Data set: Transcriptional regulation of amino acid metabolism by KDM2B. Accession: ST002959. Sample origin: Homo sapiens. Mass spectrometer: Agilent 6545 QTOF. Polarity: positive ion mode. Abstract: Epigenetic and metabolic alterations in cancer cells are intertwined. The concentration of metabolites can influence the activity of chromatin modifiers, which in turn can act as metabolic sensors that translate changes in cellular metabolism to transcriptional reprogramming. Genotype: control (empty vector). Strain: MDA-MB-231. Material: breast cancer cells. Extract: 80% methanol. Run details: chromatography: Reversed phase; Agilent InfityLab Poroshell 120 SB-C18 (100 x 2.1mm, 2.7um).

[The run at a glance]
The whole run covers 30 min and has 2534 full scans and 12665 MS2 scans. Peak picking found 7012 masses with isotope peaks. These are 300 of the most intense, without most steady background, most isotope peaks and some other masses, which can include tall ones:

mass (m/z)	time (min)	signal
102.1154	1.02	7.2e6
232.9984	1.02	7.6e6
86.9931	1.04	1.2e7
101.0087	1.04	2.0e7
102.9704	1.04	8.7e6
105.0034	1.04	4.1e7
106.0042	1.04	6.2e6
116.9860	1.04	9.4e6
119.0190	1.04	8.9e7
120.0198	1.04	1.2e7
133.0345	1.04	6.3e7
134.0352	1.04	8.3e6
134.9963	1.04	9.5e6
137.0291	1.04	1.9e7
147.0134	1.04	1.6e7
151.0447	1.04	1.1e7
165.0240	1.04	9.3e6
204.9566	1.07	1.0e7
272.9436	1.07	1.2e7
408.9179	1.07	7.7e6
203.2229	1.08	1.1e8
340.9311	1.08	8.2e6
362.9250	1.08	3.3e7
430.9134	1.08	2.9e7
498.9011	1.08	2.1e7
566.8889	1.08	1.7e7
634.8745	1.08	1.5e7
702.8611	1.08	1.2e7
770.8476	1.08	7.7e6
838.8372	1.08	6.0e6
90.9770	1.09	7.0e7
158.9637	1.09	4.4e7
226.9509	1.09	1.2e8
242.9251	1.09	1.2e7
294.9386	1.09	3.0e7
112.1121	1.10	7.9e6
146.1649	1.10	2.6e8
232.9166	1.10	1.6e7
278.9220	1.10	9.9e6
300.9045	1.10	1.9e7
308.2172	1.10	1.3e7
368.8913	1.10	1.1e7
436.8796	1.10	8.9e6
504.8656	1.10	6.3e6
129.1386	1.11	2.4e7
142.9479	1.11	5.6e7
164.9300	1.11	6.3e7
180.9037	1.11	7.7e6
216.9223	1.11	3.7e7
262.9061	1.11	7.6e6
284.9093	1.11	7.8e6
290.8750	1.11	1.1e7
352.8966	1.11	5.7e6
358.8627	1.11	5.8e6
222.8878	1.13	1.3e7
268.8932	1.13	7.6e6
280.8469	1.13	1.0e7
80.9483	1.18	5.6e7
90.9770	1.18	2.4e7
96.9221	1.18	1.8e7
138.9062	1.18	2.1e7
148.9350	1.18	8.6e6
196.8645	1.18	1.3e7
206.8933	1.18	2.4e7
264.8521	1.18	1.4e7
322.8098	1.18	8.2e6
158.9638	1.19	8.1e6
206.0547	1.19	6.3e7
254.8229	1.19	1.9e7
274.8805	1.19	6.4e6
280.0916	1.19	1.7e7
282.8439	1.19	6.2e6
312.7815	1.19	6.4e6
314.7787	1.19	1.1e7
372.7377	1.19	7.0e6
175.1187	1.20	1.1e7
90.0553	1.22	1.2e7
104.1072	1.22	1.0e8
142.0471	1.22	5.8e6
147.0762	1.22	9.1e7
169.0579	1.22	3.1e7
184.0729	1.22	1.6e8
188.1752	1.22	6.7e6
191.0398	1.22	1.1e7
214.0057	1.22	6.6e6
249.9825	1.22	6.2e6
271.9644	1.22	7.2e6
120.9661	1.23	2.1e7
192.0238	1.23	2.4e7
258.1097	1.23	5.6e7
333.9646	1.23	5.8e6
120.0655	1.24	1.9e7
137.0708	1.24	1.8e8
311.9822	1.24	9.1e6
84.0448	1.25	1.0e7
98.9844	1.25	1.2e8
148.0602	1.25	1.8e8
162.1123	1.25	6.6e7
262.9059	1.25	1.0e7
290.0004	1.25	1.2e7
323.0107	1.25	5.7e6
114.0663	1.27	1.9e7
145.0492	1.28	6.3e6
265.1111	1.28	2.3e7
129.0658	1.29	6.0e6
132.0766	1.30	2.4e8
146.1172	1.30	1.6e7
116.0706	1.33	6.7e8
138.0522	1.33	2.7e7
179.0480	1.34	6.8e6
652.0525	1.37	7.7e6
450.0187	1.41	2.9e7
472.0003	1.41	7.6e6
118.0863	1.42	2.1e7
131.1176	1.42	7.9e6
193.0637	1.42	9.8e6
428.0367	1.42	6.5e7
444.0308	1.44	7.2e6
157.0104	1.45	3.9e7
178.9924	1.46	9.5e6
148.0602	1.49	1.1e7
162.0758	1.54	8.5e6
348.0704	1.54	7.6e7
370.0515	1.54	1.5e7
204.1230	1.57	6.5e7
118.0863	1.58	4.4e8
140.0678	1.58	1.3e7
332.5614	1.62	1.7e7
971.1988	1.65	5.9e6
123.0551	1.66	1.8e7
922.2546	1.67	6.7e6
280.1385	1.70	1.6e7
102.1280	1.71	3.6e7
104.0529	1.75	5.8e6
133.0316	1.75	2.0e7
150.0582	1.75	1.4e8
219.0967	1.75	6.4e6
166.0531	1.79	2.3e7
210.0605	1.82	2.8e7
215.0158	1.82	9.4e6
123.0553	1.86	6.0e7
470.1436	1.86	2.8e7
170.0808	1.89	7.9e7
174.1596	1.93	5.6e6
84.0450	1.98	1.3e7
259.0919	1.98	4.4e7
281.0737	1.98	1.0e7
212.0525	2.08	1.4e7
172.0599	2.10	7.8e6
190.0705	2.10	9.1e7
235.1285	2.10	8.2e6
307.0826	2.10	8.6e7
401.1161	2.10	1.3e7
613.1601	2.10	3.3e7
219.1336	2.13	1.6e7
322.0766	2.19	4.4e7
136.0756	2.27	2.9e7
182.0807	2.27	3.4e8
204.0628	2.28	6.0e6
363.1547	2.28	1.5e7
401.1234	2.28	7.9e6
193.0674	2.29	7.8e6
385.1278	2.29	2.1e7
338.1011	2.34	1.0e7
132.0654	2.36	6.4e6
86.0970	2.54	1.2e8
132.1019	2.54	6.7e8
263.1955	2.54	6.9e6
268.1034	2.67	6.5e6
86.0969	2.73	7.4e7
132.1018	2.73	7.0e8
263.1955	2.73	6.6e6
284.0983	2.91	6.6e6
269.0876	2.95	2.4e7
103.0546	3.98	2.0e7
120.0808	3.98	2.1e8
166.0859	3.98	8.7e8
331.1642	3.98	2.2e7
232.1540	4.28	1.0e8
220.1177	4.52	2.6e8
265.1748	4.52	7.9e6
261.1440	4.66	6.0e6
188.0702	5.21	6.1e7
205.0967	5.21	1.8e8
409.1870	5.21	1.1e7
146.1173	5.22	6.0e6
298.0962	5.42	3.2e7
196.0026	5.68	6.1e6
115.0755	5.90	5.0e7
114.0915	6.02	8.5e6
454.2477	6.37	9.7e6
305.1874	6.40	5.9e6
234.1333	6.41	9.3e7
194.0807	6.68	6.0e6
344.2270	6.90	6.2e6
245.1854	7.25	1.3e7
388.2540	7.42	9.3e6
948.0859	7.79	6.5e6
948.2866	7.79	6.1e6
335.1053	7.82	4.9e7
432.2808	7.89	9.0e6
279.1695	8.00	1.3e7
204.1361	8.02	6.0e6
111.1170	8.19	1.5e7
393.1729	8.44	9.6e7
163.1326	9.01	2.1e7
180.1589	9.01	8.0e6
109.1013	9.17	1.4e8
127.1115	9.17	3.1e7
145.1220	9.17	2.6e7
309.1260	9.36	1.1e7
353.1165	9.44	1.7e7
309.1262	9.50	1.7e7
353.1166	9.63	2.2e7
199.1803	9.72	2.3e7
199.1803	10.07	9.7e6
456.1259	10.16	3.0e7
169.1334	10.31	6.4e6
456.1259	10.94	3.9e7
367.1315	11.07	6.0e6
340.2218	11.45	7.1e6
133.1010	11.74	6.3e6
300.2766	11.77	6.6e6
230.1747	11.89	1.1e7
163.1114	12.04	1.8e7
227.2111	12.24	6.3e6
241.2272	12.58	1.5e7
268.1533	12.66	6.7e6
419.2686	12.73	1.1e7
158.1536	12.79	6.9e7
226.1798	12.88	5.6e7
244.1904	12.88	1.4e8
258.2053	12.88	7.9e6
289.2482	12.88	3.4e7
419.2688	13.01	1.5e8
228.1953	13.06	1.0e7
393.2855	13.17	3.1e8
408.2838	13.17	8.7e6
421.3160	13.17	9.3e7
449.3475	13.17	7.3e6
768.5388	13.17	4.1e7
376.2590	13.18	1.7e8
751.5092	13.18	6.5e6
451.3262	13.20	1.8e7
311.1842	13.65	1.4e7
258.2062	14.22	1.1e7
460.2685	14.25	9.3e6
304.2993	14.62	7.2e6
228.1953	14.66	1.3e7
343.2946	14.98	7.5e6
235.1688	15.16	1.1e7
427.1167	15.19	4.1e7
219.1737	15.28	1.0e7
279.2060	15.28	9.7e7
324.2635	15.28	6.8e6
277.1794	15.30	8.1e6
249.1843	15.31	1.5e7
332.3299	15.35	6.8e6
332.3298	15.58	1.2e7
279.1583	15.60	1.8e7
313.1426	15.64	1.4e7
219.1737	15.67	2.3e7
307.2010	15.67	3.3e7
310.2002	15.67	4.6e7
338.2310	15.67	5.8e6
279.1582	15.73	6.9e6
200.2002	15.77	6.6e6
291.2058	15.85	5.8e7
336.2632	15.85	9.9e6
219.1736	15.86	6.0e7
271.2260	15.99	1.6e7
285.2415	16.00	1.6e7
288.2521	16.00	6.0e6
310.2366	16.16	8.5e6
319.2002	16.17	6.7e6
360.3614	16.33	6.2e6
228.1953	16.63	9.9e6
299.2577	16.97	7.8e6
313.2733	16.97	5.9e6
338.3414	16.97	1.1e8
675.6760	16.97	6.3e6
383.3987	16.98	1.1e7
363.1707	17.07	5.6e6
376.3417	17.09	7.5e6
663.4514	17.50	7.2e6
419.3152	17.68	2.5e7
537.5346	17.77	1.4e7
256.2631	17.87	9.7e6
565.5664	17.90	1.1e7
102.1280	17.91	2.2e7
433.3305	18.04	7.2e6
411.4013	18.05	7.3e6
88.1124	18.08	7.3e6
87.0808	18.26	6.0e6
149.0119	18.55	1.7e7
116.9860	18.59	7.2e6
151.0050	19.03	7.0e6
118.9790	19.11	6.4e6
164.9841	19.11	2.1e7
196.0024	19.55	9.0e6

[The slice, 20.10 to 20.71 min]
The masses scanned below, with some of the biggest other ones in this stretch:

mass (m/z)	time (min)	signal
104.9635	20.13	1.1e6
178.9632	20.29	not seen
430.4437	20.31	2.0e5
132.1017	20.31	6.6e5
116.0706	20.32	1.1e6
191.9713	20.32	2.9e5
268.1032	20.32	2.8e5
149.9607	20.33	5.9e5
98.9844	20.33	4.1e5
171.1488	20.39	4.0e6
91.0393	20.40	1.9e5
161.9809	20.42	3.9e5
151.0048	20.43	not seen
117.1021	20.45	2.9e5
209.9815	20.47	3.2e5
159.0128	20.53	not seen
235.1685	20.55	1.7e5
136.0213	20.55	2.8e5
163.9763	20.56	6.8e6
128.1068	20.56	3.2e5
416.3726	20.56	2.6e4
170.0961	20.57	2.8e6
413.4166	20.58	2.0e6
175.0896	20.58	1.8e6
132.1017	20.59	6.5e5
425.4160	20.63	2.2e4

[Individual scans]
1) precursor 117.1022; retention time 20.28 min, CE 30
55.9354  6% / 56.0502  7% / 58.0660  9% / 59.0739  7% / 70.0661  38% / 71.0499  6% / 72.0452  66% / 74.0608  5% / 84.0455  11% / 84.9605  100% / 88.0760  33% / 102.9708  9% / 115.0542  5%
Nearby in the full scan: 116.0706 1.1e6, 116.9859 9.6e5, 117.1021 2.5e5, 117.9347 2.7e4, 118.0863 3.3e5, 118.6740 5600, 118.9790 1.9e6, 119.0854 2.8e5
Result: Ion C5H13N2O+, likely [M+H]+ of C5H12N2O; structure open. (p = 0.88) The spectrum may be mixed.
Ranked candidates for C5H12N2O [M+H]+: Tetramethylurea, CN(C)C(=O)N(C)C: 0.55; something else: 0.45
Peak formulas, by exact mass: 88.0760 C4H10NO+ loss of CH3N; 74.0608 C3H8NO+ loss of C2H5N; 72.0452 C3H6NO+ loss of C2H7N; 71.0499 C4H7O+ loss of CH6N2; 70.0661 C4H8N+ loss of CH5NO; 58.0660 C3H8N+ loss of C2H5NO; 56.0502 C3H6N+ loss of C2H7NO

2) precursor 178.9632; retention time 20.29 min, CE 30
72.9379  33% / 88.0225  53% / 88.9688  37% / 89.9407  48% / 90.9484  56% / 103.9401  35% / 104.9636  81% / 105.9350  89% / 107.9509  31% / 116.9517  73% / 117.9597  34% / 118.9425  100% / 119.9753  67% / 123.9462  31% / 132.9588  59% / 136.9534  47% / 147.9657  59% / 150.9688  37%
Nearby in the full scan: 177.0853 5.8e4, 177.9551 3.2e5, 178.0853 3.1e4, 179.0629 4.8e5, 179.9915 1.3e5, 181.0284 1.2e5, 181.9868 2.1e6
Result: Likely inorganic or metal-containing ion. (p = 0.80)

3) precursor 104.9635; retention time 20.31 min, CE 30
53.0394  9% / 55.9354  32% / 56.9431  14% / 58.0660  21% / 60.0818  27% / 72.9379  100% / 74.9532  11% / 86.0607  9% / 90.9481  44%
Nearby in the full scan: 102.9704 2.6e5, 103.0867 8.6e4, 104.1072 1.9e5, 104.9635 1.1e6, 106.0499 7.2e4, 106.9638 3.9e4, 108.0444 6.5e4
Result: Reads as iron adduct ion (FeCH5O2+). (p = 0.97)

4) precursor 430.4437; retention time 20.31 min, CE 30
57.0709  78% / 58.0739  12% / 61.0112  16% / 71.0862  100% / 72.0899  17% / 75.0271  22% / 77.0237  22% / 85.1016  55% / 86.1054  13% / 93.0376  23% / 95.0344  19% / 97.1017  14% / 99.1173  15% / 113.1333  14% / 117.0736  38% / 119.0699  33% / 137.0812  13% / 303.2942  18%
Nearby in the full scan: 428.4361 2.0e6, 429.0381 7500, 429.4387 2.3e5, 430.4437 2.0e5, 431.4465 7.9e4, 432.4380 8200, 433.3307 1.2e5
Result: By mass alone: 137.0812 C5H13O4+, 113.1333 C8H17+, 99.1173 C7H15+, 97.1017 C7H13+, 85.1016 C6H13+, 77.0237 C2H5O3+, 71.0862 C5H11+.

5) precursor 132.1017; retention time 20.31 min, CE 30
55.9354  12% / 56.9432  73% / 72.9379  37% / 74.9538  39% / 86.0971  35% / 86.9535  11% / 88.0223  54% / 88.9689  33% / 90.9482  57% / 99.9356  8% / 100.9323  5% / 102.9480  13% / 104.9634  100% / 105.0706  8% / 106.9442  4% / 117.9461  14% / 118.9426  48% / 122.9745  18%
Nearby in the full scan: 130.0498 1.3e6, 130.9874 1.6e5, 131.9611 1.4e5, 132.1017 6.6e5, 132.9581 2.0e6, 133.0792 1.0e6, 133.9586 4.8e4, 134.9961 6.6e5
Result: Ion formula C6H14NO2+; adduct and structure open. Some main peaks are unassigned, so the spectrum may be mixed.

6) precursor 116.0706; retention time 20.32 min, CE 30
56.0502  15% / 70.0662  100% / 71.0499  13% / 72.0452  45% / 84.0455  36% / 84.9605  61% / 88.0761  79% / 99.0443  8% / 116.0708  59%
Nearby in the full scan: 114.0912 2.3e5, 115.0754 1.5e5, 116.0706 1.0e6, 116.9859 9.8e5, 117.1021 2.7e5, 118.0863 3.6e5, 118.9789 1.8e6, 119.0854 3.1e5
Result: Ion C5H10NO2+, likely [M+H]+ of C5H9NO2; structure open. (p = 0.77).
Peak formulas, by exact mass: 116.0708 precursor; 99.0443 C5H7O2+ loss of NH3; 88.0761 C4H10NO+ loss of CO; 84.0455 C4H6NO+ loss of CH4O; 72.0452 C3H6NO+ loss of C2H4O; 71.0499 C4H7O+ loss of CH3NO; 70.0662 C4H8N+ loss of CH2O2; 56.0502 C3H6N+ loss of C2H4O2

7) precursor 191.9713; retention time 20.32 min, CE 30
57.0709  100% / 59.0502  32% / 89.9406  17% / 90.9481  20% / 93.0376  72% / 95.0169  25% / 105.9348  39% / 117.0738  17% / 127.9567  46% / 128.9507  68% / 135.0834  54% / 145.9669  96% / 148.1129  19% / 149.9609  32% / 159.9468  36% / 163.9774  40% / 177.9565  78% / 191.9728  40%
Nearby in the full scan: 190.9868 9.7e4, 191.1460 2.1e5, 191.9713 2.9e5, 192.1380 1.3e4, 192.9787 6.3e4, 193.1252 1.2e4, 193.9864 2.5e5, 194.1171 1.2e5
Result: Likely inorganic or metal-containing ion. (p = 0.80)

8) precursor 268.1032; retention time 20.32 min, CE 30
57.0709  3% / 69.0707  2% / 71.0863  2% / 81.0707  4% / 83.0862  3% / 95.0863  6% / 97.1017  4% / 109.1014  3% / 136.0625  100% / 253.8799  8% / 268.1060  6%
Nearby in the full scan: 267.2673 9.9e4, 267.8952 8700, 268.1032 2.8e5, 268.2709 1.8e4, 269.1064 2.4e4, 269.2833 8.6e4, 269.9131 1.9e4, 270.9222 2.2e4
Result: [M+H]+ of C10H13N5O4; best candidate, uncertain: Adenosine, Nc1ncnc2c1ncn2C1OC(CO)C(O)C1O. (p = 0.54).
Ranked candidates for C10H13N5O4 [M+H]+: Adenosine, Nc1ncnc2c1ncn2C1OC(CO)C(O)C1O: 0.54; something else: 0.46
Peak formulas, by exact mass: 268.1060 precursor; 136.0625 C5H6N5+; 95.0863 C7H11+; 81.0707 C6H9+

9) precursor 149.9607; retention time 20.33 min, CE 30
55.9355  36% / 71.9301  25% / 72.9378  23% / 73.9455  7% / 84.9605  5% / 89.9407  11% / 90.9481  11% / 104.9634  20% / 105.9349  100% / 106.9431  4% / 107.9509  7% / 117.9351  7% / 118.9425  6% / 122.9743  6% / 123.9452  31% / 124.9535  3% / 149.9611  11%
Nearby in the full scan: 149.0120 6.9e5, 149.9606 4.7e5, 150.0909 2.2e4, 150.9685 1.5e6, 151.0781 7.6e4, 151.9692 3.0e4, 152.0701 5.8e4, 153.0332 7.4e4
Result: Likely inorganic or metal-containing ion. (p = 0.80)

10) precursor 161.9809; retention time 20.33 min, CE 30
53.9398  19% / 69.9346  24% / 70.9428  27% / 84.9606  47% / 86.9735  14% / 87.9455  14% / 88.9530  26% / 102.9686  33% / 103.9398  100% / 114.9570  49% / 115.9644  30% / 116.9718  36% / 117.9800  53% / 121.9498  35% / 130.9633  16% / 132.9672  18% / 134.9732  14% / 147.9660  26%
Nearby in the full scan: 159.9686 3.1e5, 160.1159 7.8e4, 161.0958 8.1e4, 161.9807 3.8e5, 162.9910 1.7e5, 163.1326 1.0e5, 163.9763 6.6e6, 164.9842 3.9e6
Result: Likely inorganic or metal-containing ion. (p = 0.80)

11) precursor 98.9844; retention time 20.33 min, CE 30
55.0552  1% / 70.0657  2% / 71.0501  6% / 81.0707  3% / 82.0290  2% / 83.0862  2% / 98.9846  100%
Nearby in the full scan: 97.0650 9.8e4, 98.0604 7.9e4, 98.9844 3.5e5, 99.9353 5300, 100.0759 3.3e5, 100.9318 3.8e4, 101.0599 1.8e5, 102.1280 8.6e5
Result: Unassigned.

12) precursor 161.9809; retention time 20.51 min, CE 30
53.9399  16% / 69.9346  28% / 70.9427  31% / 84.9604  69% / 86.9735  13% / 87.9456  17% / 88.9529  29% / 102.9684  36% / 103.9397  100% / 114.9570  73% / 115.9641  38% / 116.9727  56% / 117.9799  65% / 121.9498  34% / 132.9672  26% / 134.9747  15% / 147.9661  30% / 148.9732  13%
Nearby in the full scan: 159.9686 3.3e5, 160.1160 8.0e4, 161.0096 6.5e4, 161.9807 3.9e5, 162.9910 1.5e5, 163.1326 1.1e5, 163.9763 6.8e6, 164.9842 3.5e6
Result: Likely inorganic or metal-containing ion. (p = 0.80)

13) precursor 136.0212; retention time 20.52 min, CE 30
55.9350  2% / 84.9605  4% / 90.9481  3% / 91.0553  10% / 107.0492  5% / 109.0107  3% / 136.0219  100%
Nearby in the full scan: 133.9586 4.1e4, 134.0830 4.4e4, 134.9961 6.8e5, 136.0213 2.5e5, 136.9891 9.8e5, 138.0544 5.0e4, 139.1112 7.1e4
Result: Best ion formula, uncertain: C7H6NS+. This scan alone may not settle the call.

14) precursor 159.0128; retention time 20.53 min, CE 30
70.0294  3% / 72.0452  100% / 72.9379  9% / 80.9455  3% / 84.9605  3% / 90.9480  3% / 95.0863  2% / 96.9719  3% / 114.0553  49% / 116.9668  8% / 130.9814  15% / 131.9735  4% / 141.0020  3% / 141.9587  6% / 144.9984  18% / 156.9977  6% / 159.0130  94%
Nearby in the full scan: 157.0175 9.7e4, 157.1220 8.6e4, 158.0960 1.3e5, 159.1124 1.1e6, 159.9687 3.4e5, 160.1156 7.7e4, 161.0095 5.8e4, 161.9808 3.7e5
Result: Likely inorganic or metal-containing ion. This scan alone may not settle the call. (p = 0.78)

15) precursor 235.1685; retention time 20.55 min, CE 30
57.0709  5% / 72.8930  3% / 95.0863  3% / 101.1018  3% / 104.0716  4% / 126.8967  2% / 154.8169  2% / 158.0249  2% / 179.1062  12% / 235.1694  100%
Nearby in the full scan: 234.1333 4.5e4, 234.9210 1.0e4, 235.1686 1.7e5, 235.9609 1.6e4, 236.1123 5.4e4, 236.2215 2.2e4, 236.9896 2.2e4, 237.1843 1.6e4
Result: Best ion formula, uncertain: C15H23O2+.

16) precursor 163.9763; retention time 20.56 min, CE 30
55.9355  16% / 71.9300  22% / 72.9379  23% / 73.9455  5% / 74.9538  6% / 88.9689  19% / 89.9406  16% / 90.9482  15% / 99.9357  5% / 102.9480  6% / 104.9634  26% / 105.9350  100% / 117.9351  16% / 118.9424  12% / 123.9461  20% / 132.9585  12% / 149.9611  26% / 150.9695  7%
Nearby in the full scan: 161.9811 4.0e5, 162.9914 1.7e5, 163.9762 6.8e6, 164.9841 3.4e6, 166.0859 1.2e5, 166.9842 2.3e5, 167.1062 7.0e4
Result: Likely inorganic or metal-containing ion. (p = 0.80)

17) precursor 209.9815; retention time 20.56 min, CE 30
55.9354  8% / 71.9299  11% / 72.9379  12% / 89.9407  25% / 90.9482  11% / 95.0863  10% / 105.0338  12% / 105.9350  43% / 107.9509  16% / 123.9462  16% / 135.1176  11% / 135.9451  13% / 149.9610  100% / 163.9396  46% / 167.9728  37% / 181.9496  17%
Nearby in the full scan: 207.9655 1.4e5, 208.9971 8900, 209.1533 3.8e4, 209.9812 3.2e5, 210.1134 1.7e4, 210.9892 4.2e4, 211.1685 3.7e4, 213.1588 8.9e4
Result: Likely inorganic or metal-containing ion. (p = 0.80)

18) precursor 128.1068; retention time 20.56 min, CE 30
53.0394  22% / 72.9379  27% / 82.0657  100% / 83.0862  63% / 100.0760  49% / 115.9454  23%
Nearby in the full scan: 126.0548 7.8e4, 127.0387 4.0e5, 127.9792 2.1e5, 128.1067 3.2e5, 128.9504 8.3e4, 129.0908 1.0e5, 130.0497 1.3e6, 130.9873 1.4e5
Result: Ion C7H14NO+, likely [M+H]+ of C7H13NO; structure open. (p = 0.76).
Ranked candidates for C7H13NO [M+H]+: N-Cyclohexylformamide, O=CNC1CCCCC1: 0.26; something else: 0.74
Peak formulas, by exact mass: 100.0760 C5H10NO+ loss of C2H4; 83.0862 C6H11+ loss of CH3NO; 82.0657 C5H8N+ loss of C2H6O; 53.0394 C4H5+ loss of C3H9NO

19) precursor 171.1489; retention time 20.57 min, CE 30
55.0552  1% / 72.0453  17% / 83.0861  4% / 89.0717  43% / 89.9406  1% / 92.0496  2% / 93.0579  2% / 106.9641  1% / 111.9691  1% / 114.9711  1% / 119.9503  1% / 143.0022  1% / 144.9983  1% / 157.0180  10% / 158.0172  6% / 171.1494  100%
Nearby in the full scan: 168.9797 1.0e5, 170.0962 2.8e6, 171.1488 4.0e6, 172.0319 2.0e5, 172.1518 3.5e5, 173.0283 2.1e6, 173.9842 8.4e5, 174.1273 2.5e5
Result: [M+H]+ of C9H18N2O; best candidate, uncertain: 3-Cyclohexyl-1,1-dimethylurea, CN(C)C(=O)NC1CCCCC1. (p = 0.64).
Ranked candidates for C9H18N2O [M+H]+: 3-Cyclohexyl-1,1-dimethylurea, CN(C)C(=O)NC1CCCCC1: 0.64; something else: 0.36
Peak formulas, by exact mass: 171.1494 precursor; 92.0496 C6H6N+; 89.0717 C3H9N2O+ loss of C6H10; 83.0861 C6H11+ loss of C3H8N2O; 72.0453 C3H6NO+ loss of C6H13N

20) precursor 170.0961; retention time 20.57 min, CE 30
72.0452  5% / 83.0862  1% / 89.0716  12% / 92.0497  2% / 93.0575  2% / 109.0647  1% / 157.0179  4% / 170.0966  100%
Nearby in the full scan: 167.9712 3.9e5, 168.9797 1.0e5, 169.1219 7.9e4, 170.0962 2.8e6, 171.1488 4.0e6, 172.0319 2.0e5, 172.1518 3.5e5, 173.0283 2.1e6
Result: Ion formula C12H12N+; adduct and structure open.

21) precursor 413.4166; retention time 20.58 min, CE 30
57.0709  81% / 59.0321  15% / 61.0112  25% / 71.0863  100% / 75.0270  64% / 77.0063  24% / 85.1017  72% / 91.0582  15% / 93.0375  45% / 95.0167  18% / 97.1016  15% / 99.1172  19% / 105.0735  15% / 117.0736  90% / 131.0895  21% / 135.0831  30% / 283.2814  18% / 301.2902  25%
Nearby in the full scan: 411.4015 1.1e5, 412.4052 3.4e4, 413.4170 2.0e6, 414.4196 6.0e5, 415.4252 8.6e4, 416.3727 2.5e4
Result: By mass alone: 99.1172 C7H15+, 97.1016 C7H13+, 85.1017 C6H13+, 71.0863 C5H11+.

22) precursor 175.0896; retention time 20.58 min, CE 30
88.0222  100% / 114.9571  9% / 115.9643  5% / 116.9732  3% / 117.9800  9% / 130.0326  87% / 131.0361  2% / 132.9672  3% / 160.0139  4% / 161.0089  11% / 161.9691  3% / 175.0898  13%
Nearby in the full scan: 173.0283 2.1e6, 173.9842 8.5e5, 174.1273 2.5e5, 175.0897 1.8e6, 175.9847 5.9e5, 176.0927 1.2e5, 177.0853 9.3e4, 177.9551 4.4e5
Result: Ion C7H15N2OS+, likely [M+H]+ of C7H14N2OS; structure open. (p = 0.89).
Ranked candidates for C7H14N2OS [M+H]+: N,N-dimethylmorpholine-4-carbothioamide, CN(C)C(=S)N1CCOCC1: 0.36; something else: 0.64
Peak formulas, by exact mass: 175.0898 precursor; 130.0326 C5H8NOS+ loss of C2H7N; 88.0222 C3H6NS+ loss of C4H9NO

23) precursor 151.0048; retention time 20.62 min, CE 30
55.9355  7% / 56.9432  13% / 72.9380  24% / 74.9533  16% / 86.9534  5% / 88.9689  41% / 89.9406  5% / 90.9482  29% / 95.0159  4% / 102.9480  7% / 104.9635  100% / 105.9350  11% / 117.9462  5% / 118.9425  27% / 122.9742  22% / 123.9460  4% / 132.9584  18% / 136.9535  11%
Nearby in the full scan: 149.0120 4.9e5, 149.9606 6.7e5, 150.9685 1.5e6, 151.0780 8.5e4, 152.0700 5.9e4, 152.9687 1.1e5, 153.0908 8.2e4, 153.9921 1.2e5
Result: Likely inorganic or metal-containing ion. (p = 0.80)

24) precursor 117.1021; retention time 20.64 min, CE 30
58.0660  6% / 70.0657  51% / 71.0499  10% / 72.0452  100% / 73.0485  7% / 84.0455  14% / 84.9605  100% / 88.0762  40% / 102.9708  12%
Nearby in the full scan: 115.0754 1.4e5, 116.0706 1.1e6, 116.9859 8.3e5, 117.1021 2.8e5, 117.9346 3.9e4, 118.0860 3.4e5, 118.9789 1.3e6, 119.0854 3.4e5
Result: Ion C5H13N2O+, likely [M+H]+ of C5H12N2O; structure open. (p = 0.89) The spectrum may be mixed.
Ranked candidates for C5H12N2O [M+H]+: Tetramethylurea, CN(C)C(=O)N(C)C: 0.56; something else: 0.44
Peak formulas, by exact mass: 88.0762 C4H10NO+ loss of CH3N; 72.0452 C3H6NO+ loss of C2H7N; 71.0499 C4H7O+ loss of CH6N2; 70.0657 C4H8N+ loss of CH5NO; 58.0660 C3H8N+ loss of C2H5NO

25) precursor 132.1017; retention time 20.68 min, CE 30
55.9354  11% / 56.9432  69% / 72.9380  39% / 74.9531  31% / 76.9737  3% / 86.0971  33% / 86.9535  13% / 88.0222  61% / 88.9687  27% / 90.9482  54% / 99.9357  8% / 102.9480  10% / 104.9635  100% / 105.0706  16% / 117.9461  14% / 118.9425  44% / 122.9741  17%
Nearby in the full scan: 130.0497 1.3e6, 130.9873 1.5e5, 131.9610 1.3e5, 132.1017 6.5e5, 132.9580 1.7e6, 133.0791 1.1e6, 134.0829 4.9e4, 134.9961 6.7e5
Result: Ion formula C6H14NO2+; adduct and structure open. Some main peaks are unassigned, so the spectrum may be mixed.

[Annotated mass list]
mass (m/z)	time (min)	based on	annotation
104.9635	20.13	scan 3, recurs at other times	probably an iron adduct ion (perhaps background, or a peak's tail)
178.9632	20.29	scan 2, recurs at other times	probably an inorganic or metal-containing ion (not in the survey scan, so doubtful) (perhaps background, or a peak's tail)
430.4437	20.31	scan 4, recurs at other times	unknown (perhaps background, or a peak's tail)
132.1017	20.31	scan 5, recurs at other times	probably C6H14NO2+ (the spectrum may be mixed) (perhaps background, or a peak's tail)
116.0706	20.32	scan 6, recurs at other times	probably C5H9NO2 [M+H]+ (perhaps background, or a peak's tail)
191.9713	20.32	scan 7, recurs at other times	probably an inorganic or metal-containing ion (perhaps background, or a peak's tail)
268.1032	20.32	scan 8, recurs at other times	tentatively Adenosine, C10H13N5O4 [M+H]+ (perhaps background, or a peak's tail)
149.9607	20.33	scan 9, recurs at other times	probably an inorganic or metal-containing ion (perhaps background, or a peak's tail)
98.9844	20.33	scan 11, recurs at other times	unknown (perhaps background, or a peak's tail)
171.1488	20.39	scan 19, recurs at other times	tentatively 3-Cyclohexyl-1,1-dimethylurea, C9H18N2O [M+H]+ (perhaps background, or a peak's tail)
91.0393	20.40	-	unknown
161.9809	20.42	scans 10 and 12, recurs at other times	probably an inorganic or metal-containing ion (perhaps background, or a peak's tail)
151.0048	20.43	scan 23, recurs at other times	probably an inorganic or metal-containing ion (not in the survey scan, so doubtful) (perhaps background, or a peak's tail)
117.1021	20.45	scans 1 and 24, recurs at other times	probably C5H12N2O [M+H]+ (the spectrum may be mixed) (perhaps background, or a peak's tail)
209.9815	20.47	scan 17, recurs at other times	probably an inorganic or metal-containing ion (perhaps background, or a peak's tail)
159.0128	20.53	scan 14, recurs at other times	probably an inorganic or metal-containing ion (not in the survey scan, so doubtful) (perhaps background, or a peak's tail)
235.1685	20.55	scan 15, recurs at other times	tentatively C15H23O2+ (perhaps background, or a peak's tail)
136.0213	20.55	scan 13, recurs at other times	tentatively C7H6NS+ (perhaps background, or a peak's tail)
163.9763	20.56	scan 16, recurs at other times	probably an inorganic or metal-containing ion (perhaps background, or a peak's tail)
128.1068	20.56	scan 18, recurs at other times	probably C7H13NO [M+H]+ (perhaps background, or a peak's tail)
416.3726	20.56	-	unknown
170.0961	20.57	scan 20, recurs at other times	probably C12H12N+ (perhaps background, or a peak's tail)
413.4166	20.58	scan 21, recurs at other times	unknown (perhaps background, or a peak's tail)
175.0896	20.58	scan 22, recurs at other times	probably C7H14N2OS [M+H]+ (perhaps background, or a peak's tail)
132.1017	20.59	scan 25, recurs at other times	probably C6H14NO2+ (the spectrum may be mixed) (perhaps background, or a peak's tail)
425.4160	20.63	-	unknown